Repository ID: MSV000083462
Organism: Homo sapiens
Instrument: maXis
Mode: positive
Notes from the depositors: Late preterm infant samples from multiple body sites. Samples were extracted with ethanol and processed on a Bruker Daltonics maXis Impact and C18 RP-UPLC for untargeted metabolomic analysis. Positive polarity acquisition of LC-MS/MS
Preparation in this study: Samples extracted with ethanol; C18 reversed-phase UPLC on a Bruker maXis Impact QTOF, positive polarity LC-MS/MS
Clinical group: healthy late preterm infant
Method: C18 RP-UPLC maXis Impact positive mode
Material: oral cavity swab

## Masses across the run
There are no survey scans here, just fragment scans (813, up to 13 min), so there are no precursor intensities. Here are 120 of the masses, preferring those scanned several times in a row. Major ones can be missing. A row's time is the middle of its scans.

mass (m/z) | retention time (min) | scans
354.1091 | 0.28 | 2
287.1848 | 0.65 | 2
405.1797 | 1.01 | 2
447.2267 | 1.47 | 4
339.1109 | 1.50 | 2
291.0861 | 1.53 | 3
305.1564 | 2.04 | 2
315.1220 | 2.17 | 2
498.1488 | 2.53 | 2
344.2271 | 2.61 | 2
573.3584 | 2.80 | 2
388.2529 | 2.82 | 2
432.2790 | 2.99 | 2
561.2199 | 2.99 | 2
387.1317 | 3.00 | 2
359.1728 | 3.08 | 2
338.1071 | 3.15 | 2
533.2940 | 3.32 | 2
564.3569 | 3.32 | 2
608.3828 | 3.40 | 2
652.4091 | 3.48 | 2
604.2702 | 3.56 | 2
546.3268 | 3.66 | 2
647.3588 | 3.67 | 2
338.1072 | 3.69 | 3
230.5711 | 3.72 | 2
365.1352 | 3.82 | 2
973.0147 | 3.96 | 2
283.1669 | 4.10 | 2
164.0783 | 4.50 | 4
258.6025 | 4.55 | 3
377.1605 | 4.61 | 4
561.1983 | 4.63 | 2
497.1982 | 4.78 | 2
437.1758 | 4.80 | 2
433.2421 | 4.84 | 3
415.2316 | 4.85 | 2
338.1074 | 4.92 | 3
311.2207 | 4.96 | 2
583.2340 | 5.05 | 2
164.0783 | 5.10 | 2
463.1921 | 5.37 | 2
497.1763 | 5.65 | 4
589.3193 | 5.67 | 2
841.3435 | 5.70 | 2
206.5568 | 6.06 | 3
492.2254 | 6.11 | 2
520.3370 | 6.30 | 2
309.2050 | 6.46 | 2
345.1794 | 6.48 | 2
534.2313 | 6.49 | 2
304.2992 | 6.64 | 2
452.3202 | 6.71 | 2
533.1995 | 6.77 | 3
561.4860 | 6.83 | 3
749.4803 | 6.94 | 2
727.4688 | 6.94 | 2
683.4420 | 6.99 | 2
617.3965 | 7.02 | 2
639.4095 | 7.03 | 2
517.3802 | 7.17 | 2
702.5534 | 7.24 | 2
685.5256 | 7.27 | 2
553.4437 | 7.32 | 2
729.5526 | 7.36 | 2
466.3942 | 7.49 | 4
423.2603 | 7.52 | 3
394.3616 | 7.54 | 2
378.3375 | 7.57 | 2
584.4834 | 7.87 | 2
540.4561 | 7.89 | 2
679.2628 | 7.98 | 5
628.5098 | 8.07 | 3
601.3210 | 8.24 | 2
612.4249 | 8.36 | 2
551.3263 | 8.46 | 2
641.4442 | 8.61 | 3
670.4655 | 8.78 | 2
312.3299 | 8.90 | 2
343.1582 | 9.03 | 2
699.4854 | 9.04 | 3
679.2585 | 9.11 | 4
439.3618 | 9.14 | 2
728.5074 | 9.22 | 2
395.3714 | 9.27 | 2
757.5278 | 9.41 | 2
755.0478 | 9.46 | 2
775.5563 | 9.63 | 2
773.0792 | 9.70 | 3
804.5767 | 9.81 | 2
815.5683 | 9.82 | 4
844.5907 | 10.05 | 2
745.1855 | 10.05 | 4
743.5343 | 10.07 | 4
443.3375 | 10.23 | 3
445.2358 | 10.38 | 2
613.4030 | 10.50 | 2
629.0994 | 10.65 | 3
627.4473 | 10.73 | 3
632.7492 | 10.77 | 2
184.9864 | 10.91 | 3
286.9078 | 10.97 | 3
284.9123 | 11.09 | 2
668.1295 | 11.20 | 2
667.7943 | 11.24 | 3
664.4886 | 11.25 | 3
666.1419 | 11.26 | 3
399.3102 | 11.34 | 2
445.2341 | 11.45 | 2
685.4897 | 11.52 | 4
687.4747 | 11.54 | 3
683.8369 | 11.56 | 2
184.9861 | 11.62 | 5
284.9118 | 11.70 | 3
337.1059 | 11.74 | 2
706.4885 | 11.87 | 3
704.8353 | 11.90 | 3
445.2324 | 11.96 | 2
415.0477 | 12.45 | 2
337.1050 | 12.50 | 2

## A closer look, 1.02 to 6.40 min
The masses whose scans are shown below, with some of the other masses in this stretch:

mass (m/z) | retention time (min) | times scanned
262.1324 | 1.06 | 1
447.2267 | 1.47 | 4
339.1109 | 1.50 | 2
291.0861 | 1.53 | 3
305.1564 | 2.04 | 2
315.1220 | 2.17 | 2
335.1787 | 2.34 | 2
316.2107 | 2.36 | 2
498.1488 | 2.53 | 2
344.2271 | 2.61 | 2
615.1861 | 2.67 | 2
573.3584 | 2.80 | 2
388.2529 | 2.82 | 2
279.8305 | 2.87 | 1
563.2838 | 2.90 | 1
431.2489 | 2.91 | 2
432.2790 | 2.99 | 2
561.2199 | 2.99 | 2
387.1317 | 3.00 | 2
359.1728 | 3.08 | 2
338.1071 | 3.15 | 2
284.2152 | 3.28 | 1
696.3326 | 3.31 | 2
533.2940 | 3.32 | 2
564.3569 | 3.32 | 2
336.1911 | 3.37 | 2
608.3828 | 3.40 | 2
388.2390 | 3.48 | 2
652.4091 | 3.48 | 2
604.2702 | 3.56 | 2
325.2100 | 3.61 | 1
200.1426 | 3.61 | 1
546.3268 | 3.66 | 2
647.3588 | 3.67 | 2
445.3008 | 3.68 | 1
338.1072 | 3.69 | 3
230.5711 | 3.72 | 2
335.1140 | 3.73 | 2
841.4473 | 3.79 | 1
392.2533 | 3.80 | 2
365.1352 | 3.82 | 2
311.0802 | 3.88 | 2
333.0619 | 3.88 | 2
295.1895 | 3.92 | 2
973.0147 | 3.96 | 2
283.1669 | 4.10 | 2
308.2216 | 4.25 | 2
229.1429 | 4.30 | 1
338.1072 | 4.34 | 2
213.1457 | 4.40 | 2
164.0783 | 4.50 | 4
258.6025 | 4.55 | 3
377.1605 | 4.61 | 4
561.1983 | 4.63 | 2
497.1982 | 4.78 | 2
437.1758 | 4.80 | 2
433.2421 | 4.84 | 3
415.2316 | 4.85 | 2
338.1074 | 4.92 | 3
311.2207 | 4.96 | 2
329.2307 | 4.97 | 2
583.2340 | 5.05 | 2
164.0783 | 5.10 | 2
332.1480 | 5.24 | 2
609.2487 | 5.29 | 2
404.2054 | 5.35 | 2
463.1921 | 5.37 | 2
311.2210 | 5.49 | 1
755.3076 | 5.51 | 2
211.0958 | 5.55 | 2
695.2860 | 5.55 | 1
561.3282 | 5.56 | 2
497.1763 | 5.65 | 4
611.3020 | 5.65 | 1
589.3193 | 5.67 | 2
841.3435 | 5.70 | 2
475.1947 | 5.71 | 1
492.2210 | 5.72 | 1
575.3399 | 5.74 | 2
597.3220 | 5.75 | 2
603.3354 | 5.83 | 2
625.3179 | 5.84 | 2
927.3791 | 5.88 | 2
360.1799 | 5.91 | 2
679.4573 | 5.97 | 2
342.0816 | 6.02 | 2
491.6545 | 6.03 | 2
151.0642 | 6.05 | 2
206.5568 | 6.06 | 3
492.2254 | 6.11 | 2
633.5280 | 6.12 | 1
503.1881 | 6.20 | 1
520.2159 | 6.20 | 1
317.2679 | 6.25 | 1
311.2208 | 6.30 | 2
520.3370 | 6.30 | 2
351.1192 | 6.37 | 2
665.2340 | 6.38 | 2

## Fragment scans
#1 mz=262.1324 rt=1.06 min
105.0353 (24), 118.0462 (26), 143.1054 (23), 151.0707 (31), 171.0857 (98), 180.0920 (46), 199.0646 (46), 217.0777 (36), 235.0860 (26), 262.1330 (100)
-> Formula: undetermined. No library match.

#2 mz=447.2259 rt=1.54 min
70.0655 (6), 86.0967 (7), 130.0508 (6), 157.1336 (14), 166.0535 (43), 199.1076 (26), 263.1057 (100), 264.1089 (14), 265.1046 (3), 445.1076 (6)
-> Probably not a sample metabolite as such: magnesium adduct ion, MgC15H36N4O8Na+. (p = 0.65)

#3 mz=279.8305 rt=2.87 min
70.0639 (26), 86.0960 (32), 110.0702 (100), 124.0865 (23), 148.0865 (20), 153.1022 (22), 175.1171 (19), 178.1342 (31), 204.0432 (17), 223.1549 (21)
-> By mass alone: 70.0639 C4H8N+. Often a marker: 70.0639 (proline immonium); isomers are possible. Formula: undetermined. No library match.

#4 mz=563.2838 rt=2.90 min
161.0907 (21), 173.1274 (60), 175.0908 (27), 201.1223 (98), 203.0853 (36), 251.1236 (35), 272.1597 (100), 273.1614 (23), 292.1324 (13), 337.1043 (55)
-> C23H43N6O8S+; most likely C23H42N6O8S as [M+H]+. No structure assigned. This scan alone may not settle the call. (p = 0.92).
Assigned peaks: 337.1043: C12H21N2O7S+; 272.1597: C12H22N3O4+; 201.1223: C9H17N2O3+; 175.0908: C7H15N2OS+; 173.1274: C8H17N2O2+; 161.0907: C6H13N2O3+

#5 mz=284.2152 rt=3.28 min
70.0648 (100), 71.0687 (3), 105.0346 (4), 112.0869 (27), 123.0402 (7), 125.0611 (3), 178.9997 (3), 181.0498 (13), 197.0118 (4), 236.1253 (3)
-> By mass alone: 70.0648 C4H8N+. Often a marker: 70.0648 (proline immonium); isomers are possible. Formula candidates: C15H30N3S+ 0.09. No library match.

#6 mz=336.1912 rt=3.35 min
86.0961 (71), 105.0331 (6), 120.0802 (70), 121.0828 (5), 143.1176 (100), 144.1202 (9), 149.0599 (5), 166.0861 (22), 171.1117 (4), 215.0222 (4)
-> Tentatively Gly-Leu-Phe, CC(C)CC(NC(=O)CN)C(=O)NC(Cc1ccccc1)C(=O)O or a related isomer (C17H25N3O4, [M+H]+). (p = 0.52).
Chance of each structure for C17H25N3O4 [M+H]+: Gly-Leu-Phe, CC(C)CC(NC(=O)CN)C(=O)NC(Cc1ccccc1)C(=O)O, p=0.29; Gly-Ile-Phe, CCC(C)C(NC(=O)CN)C(=O)NC(Cc1ccccc1)C(=O)O, p=0.03; none of these, p=0.68
Assigned peaks: 171.1117: C8H15N2O2+; 166.0861: C9H12NO2+; 149.0599: C9H9O2+; 143.1176: C7H15N2O+; 120.0802: C8H10N+; 105.0331: C7H5O+; 86.0961: C5H12N+

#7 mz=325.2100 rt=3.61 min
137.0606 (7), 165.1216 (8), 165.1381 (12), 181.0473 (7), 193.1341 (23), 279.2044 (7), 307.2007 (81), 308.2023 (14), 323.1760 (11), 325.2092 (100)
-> Composition C17H29N2O4+; not identified further. This scan alone may not settle the call. (p = 0.94).
Assigned peaks: 325.2092: C17H29N2O4+ (precursor); 307.2007: C17H27N2O3+ loss of H2O; 279.2044: C16H27N2O2+ loss of CH2O2; 193.1341: C11H17N2O+; 181.0473: C9H9O4+; 165.1381: C10H17N2+; 165.1216: C6H17N2O3+; 137.0606: C8H9O2+

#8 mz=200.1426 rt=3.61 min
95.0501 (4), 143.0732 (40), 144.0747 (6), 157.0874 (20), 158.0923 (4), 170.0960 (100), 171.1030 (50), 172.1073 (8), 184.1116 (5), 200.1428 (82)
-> Best ion formula, uncertain: C14H18N+. (p = 0.53).
Chance of each structure for C14H17N [M+H]+: 6-butan-2-yl-2-methylquinoline, CCC(C)c1ccc2nc(C)ccc2c1, p=0.13; 2-butan-2-yl-4-methylquinoline, CCC(C)c1cc(C)c2ccccc2n1, p=0.07; none of these, p=0.80
Assigned peaks: 200.1428: C14H18N+ (precursor); 184.1116: C13H14N+ loss of CH4; 170.0960: C12H12N+ loss of C2H6

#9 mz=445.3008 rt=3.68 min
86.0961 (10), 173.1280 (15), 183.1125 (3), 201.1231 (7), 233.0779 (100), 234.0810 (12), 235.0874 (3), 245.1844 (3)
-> C21H41N4O6+; most likely C21H40N4O6 as [M+H]+. No structure assigned. This scan alone may not settle the call. (p = 0.78).
Assigned peaks: 201.1231: C9H17N2O3+; 173.1280: C8H17N2O2+; 86.0961: C5H12N+

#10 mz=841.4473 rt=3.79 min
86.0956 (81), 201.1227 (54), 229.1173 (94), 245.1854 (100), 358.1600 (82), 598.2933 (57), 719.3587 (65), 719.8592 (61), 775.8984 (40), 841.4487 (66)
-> By mass alone: 86.0956 C5H12N+. Often a marker: 86.0956 (leucine or isoleucine immonium); isomers are possible. Formula: undetermined. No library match.

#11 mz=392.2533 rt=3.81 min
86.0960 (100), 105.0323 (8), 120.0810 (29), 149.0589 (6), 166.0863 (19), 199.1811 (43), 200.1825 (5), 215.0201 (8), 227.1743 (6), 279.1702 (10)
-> Tentatively Leu-Leu-Phe, CC(C)CC(N)C(=O)NC(CC(C)C)C(=O)NC(Cc1ccccc1)C(=O)O or a related isomer (C21H33N3O4, [M+H]+). This scan alone may not settle the call. (p = 0.52).
Chance of each structure for C21H33N3O4 [M+H]+: Leu-Leu-Phe, CC(C)CC(N)C(=O)NC(CC(C)C)C(=O)NC(Cc1ccccc1)C(=O)O, p=0.19; Ile-Leu-Phe, CCC(C)C(N)C(=O)NC(CC(C)C)C(=O)NC(Cc1ccccc1)C(=O)O, p=0.05; Leu-Ile-Phe, CCC(C)C(NC(=O)C(N)CC(C)C)C(=O)NC(Cc1ccccc1)C(=O)O, p=0.04; Ile-Ile-Phe, CCC(C)C(N)C(=O)NC(C(=O)NC(Cc1ccccc1)C(=O)O)C(C)CC, p=0.03; none of these, p=0.69
Assigned peaks: 279.1702: C15H23N2O3+; 227.1743: C12H23N2O2+; 199.1811: C11H23N2O+; 166.0863: C9H12NO2+; 149.0589: C9H9O2+; 120.0810: C8H10N+; 105.0323: C7H5O+; 86.0960: C5H12N+

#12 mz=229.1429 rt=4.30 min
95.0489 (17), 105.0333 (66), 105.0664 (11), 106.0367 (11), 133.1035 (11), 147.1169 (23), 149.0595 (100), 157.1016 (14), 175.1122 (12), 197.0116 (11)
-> C12H21O4+; most likely C12H20O4 as [M+H]+. No structure assigned. (p = 0.88).
Assigned peaks: 175.1122: C12H15O+ loss of 3 H2O; 157.1016: C12H13+; 149.0595: C9H9O2+; 147.1169: C11H15+; 105.0333: C7H5O+; 95.0489: C6H7O+

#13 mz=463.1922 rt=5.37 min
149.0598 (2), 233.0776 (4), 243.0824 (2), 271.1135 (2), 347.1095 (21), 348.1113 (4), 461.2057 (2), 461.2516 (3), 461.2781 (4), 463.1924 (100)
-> C22H32NaO9+; most likely C22H32O9 as [M+Na]+. No structure assigned. (p = 0.83).
Assigned peaks: 463.1924: C22H32NaO9+ (precursor); 347.1095: C16H20NaO7+; 271.1135: C11H20NaO6+; 149.0598: C9H9O2+

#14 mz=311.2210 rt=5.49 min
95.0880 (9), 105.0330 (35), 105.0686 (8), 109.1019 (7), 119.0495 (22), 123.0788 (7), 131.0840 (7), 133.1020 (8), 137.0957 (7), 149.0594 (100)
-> Composition C18H31O4+; not identified further. This scan alone may not settle the call. (p = 0.96).
Assigned peaks: 149.0594: C9H9O2+; 137.0957: C9H13O+; 133.1020: C10H13+; 131.0840: C10H11+; 123.0788: C8H11O+; 119.0495: C8H7O+; 109.1019: C8H13+; 105.0686: C8H9+; 105.0330: C7H5O+

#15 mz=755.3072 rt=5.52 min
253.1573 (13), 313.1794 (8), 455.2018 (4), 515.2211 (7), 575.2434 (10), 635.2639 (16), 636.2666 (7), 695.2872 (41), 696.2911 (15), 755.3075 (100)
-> Best ion formula, uncertain: C34H52NaO17+. (p = 0.67).
Assigned peaks: 755.3075: C34H52NaO17+ (precursor); 695.2872: C32H48NaO15+ loss of C2H4O2; 575.2434: C28H40NaO11+; 515.2211: C26H36NaO9+; 455.2018: C24H32NaO7+

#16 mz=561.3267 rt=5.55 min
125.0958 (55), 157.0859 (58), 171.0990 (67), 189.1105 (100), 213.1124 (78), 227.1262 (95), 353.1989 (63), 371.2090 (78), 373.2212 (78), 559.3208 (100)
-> Composition C28H49O11+; not identified further. (p = 0.90).
Assigned peaks: 373.2212: C19H33O7+; 371.2090: C19H31O7+; 353.1989: C19H29O6+; 227.1262: C12H19O4+; 213.1124: C11H17O4+; 189.1105: C9H17O4+; 157.0859: C8H13O3+; 125.0958: C8H13O+

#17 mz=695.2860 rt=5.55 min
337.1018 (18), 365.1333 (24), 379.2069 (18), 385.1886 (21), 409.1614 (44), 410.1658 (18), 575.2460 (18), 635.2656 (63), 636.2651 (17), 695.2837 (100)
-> C32H48NaO15+; most likely C32H48O15 as [M+Na]+. No structure assigned. This scan alone may not settle the call. (p = 0.71).
Assigned peaks: 695.2837: C32H48NaO15+ (precursor); 635.2656: C30H44NaO13+ loss of C2H4O2; 409.1614: C22H26NaO6+; 385.1886: C19H29O8+

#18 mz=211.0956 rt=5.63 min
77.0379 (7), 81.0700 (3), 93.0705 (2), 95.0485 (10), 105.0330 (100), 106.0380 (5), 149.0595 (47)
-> [M+H]+ of C11H14O4, probably 2-(2-Hydroxyethoxy)ethyl benzoate, O=C(OCCOCCO)c1ccccc1. (p = 0.74).
Chance of each structure for C11H14O4 [M+H]+: 2-(2-Hydroxyethoxy)ethyl benzoate, O=C(OCCOCCO)c1ccccc1, p=0.74; none of these, p=0.26
Assigned peaks: 149.0595: C9H9O2+ (*CCOC(=O)c1ccccc1); 105.0330: C7H5O+ benzoyl; 95.0485: C6H7O+; 77.0379: C6H5+ phenyl

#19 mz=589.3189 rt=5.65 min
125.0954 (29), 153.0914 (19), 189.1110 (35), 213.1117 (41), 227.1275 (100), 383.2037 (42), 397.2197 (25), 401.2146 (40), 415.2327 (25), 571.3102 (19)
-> Best ion formula, uncertain: C29H49O12+.
Assigned peaks: 571.3102: C29H47O11+ loss of H2O; 415.2327: C21H35O8+; 401.2146: C20H33O8+; 397.2197: C21H33O7+; 383.2037: C20H31O7+; 227.1275: C12H19O4+; 213.1117: C11H17O4+; 189.1110: C9H17O4+; 153.0914: C9H13O2+; 125.0954: C8H13O+

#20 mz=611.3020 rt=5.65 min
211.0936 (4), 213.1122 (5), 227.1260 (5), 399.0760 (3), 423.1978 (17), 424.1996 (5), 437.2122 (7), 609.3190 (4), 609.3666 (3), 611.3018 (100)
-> Best ion formula, uncertain: C29H48NaO12+.
Assigned peaks: 611.3018: C29H48NaO12+ (precursor); 213.1122: C11H17O4+

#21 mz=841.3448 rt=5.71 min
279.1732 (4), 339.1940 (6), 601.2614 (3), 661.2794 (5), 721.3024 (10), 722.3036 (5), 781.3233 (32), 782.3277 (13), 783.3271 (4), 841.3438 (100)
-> Mass differences fit C2H4O2 to 781.3233, C6H12O6 to 661.2794. Formula: undetermined. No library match.

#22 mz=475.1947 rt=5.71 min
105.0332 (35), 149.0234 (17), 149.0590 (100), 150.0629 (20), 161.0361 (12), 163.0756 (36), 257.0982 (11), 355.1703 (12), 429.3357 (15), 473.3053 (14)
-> C25H31O9+; most likely C25H30O9 as [M+H]+. No structure assigned. Another ion of the same compound would help confirm this. (p = 0.86).
Assigned peaks: 355.1703: C18H27O7+; 257.0982: C19H13O+; 163.0756: C10H11O2+; 149.0590: C9H9O2+; 149.0234: C8H5O3+; 105.0332: C7H5O+

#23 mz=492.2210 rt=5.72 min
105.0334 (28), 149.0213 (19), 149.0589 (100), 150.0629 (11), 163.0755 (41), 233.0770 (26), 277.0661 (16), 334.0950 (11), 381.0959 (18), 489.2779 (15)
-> Comes out with scan 22, and together they fit one molecule, C25H30O9, as [M+H]+ there and [M+NH4]+ here. So this ion is probably C25H34NO9+.
Assigned peaks: 334.0950: C16H16NO7+; 163.0755: C10H11O2+; 149.0589: C9H9O2+; 149.0213: C8H5O3+; 105.0334: C7H5O+

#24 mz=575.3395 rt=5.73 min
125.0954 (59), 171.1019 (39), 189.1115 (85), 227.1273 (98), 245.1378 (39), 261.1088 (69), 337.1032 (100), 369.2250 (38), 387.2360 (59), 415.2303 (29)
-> Best ion formula, uncertain: C29H51O11+. (p = 0.72).
Assigned peaks: 415.2303: C21H35O8+; 387.2360: C20H35O7+; 369.2250: C20H33O6+; 261.1088: C15H17O4+; 245.1378: C12H21O5+; 227.1273: C12H19O4+; 189.1115: C9H17O4+; 171.1019: C9H15O3+; 125.0954: C8H13O+

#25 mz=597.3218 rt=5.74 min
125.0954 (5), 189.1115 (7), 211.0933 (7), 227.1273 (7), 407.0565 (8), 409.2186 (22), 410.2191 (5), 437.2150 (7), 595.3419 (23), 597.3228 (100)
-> Best ion formula, uncertain: C29H50NaO11+. Another ion of the same compound would help confirm this. (p = 0.70).
Assigned peaks: 597.3228: C29H50NaO11+ (precursor); 437.2150: C21H34NaO8+; 211.0933: C9H16NaO4+; 189.1115: C9H17O4+; 125.0954: C8H13O+

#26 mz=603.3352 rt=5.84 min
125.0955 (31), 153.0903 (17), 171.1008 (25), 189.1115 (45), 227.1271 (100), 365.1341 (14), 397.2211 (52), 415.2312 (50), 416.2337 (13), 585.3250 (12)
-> Best ion formula, uncertain: C30H51O12+.
Assigned peaks: 585.3250: C30H49O11+ loss of H2O; 415.2312: C21H35O8+; 397.2211: C21H33O7+; 227.1271: C12H19O4+; 189.1115: C9H17O4+; 171.1008: C9H15O3+; 153.0903: C9H13O2+; 125.0955: C8H13O+

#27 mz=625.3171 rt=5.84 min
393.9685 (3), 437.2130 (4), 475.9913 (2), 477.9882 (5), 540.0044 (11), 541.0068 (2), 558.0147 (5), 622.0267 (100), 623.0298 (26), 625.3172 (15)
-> Best ion formula, uncertain: C30H50NaO12+. This scan alone may not settle the call. Some main peaks are unassigned, so the spectrum may be mixed.

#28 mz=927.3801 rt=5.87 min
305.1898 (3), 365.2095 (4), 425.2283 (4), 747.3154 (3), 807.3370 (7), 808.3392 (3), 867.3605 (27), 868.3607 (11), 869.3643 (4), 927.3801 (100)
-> Mass differences fit C2H4O2 to 867.3605, C6H12O6 to 747.3154. Formula: undetermined. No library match.

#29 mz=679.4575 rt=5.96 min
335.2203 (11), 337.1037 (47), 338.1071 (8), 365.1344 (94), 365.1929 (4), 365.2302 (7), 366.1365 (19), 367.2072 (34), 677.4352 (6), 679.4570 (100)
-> Formula candidates: C42H63O7+ 0.17. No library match.

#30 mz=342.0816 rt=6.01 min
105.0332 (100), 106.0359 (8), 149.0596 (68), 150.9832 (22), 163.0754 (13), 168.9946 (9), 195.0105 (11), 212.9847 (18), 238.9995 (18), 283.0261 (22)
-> Probably not a sample metabolite as such: calcium adduct ion, CaC17H19N2OCl+. (p = 0.55)

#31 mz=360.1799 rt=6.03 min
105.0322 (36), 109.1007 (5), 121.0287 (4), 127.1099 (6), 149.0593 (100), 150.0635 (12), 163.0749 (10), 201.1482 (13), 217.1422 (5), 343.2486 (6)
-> Composition C20H26NO5+; not identified further. This scan alone may not settle the call. (p = 0.95).
Assigned peaks: 217.1422: C11H21O4+; 201.1482: C11H21O3+; 163.0749: C10H11O2+; 149.0593: C9H9O2+; 127.1099: C8H15O+; 121.0287: C7H5O2+; 109.1007: C8H13+; 105.0322: C7H5O+

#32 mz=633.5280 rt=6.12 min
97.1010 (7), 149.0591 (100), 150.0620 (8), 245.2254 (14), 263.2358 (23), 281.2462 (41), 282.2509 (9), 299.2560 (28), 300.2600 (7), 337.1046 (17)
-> Best ion formula, uncertain: C36H73O8+. This scan alone may not settle the call. (p = 0.84).
Assigned peaks: 299.2560: C18H35O3+; 281.2462: C18H33O2+; 263.2358: C18H31O+; 245.2254: C18H29+; 149.0591: C9H9O2+; 97.1010: C7H13+

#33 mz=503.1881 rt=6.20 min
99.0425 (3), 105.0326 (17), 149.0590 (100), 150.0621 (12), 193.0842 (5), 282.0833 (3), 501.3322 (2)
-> C26H31O10+; most likely C26H30O10 as [M+H]+. No structure assigned. This scan alone may not settle the call. (p = 0.91).
Chance of each structure for C26H30O10 [M+H]+: O=C(CCC(=O)OCCOCCOC(=O)c1ccccc1)OCCOCCOC(=O)c1ccccc1 (in silico), p=0.20; none of these, p=0.80
Assigned peaks: 193.0842: C11H13O3+; 149.0590: C9H9O2+; 105.0326: C7H5O+

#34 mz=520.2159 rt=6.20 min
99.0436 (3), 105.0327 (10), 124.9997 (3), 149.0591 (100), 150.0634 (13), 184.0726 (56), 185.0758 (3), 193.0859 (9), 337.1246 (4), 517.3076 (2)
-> Comes out with scan 33, and the two masses fit one molecule, C26H30O10, as [M+H]+ there and [M+NH4]+ here. From this scan alone: Formula candidates: C24H35NNaO10+ 0.13. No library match.

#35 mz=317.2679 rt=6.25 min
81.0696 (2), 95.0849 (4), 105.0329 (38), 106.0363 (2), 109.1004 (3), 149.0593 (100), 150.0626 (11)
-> C18H37O4+; most likely C18H36O4 as [M+H]+. No structure assigned.

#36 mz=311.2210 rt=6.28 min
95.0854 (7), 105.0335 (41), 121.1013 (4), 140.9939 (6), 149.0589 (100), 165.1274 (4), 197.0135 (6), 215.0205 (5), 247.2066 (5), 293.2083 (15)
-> C18H31O4+; most likely C18H30O4 as [M+H]+. No structure assigned. (p = 0.88).
Assigned peaks: 293.2083: C18H29O3+ loss of H2O; 247.2066: C17H27O+ loss of CH2O2 + H2O; 165.1274: C11H17O+; 149.0589: C9H9O2+; 121.1013: C9H13+; 105.0335: C7H5O+; 95.0854: C7H11+

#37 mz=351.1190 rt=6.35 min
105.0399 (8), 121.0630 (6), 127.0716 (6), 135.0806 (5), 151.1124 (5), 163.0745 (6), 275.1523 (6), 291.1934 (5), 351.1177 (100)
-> Best ion formula, uncertain: C21H19O5+. This scan alone may not settle the call.

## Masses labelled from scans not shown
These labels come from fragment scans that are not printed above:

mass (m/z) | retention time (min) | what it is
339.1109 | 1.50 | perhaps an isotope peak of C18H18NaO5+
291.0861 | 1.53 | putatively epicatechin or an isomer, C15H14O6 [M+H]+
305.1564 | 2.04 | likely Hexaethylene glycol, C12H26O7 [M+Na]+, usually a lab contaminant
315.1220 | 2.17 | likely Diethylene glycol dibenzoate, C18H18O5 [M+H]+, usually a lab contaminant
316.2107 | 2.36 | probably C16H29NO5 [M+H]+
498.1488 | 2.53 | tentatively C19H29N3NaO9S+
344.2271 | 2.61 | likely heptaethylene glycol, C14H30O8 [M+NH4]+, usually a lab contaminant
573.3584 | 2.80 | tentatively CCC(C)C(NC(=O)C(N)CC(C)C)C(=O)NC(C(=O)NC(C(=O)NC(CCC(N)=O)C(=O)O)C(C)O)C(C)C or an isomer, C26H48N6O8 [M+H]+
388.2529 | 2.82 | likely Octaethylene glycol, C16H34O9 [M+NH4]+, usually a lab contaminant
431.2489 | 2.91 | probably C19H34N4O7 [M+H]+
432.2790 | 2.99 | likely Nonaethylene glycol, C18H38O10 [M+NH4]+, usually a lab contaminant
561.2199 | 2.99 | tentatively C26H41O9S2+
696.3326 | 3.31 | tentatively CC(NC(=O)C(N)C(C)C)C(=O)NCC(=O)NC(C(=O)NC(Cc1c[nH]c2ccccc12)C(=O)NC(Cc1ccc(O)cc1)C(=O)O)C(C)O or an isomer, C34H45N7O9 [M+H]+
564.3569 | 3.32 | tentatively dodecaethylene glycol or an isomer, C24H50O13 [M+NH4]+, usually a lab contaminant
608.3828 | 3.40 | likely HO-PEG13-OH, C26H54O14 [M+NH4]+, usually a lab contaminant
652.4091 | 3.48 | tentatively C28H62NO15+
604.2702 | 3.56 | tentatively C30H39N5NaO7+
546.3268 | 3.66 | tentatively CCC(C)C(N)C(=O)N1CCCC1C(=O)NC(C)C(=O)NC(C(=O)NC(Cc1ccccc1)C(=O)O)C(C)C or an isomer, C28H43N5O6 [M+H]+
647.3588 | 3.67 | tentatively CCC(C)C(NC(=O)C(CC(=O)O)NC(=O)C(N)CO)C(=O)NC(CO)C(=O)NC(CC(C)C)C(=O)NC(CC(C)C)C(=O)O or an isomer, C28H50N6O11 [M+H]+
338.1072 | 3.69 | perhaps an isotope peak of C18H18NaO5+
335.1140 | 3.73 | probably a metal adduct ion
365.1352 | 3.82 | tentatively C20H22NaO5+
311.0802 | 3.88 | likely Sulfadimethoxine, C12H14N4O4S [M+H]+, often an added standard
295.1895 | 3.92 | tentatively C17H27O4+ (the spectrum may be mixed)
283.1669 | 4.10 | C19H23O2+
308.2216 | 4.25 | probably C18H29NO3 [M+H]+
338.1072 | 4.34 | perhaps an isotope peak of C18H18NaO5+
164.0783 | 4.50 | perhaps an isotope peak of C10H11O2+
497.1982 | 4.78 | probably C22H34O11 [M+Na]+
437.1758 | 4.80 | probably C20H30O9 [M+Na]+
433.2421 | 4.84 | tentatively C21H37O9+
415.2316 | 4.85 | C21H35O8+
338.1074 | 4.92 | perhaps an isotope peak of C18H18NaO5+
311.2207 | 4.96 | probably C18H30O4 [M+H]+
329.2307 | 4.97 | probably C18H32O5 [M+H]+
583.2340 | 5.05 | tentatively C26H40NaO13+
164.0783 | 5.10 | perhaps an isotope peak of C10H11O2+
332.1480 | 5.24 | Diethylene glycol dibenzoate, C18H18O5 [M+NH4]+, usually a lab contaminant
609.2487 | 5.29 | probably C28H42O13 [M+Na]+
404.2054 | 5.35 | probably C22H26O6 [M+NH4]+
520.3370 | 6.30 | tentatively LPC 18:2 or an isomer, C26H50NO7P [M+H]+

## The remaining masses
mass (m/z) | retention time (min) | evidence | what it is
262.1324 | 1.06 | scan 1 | unknown
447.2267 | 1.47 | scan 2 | probably a magnesium adduct ion
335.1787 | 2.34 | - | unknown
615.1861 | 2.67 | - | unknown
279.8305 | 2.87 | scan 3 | unknown
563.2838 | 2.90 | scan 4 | probably C23H42N6O8S [M+H]+
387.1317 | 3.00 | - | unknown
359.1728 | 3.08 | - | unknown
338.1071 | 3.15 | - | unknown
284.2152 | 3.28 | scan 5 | unknown
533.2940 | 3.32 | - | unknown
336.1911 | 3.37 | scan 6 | tentatively Gly-Leu-Phe or an isomer, C17H25N3O4 [M+H]+
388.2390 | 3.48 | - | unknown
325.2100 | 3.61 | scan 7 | probably C17H29N2O4+
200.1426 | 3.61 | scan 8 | tentatively C14H18N+
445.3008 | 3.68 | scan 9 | probably C21H40N4O6 [M+H]+
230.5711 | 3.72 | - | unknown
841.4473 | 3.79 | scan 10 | unknown
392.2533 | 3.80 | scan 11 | tentatively Leu-Leu-Phe or an isomer, C21H33N3O4 [M+H]+
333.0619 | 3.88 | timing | probably [M+Na]+ of the molecule that gives 311.0802 (likely Sulfadimethoxine), often an added standard
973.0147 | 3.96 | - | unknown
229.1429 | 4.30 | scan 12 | probably C12H20O4 [M+H]+
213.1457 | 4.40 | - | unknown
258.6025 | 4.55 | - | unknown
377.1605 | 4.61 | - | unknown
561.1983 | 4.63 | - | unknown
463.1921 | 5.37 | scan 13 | probably C22H32O9 [M+Na]+
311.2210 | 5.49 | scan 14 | probably C18H31O4+
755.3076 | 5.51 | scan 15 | tentatively C34H52NaO17+
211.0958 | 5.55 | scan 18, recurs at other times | likely 2-(2-Hydroxyethoxy)ethyl benzoate, C11H14O4 [M+H]+, usually a lab contaminant (perhaps background, or a peak's tail)
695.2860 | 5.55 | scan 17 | probably C32H48O15 [M+Na]+
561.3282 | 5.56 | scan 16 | C28H49O11+
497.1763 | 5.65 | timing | probably [M+Na]+ of the molecule that gives 475.1947 (C25H30O9)
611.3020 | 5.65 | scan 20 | tentatively C29H48NaO12+
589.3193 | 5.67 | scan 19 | tentatively C29H49O12+
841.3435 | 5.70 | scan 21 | unknown
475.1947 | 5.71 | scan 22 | probably C25H30O9 [M+H]+
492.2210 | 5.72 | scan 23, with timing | probably [M+NH4]+ of the molecule that gives 475.1947 (C25H30O9)
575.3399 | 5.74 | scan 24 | tentatively C29H51O11+
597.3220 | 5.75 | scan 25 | tentatively C29H50NaO11+
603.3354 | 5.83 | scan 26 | tentatively C30H51O12+
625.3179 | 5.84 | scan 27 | tentatively C30H50NaO12+ (the spectrum may be mixed)
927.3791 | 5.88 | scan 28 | unknown
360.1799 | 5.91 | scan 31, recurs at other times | probably C20H26NO5+ (perhaps background, or a peak's tail)
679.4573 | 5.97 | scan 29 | unknown
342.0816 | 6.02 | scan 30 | probably a calcium adduct ion
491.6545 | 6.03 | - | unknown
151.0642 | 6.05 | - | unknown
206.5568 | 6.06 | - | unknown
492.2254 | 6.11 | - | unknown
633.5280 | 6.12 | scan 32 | tentatively C36H73O8+
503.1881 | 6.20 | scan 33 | probably C26H30O10 [M+H]+
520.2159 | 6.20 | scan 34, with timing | probably [M+NH4]+ of the molecule that gives 503.1881 (C26H30O10)
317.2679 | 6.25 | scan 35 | probably C18H36O4 [M+H]+
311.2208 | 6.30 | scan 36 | probably C18H30O4 [M+H]+
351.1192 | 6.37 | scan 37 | tentatively C21H19O5+
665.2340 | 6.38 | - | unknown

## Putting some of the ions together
- At 3.88 min, 2 masses probably come from one molecule, likely Sulfadimethoxine (C12H14N4O4S), often an added standard: 311.0802 [M+H]+ and 333.0619 [M+Na]+.
- At 5.71 min, 3 masses probably come from one molecule, C25H30O9: 475.1947 [M+H]+, 497.1763 [M+Na]+ and 492.2210 [M+NH4]+.
- At 6.20 min, 2 masses probably come from one molecule, C26H30O10: 503.1881 [M+H]+ and 520.2159 [M+NH4]+.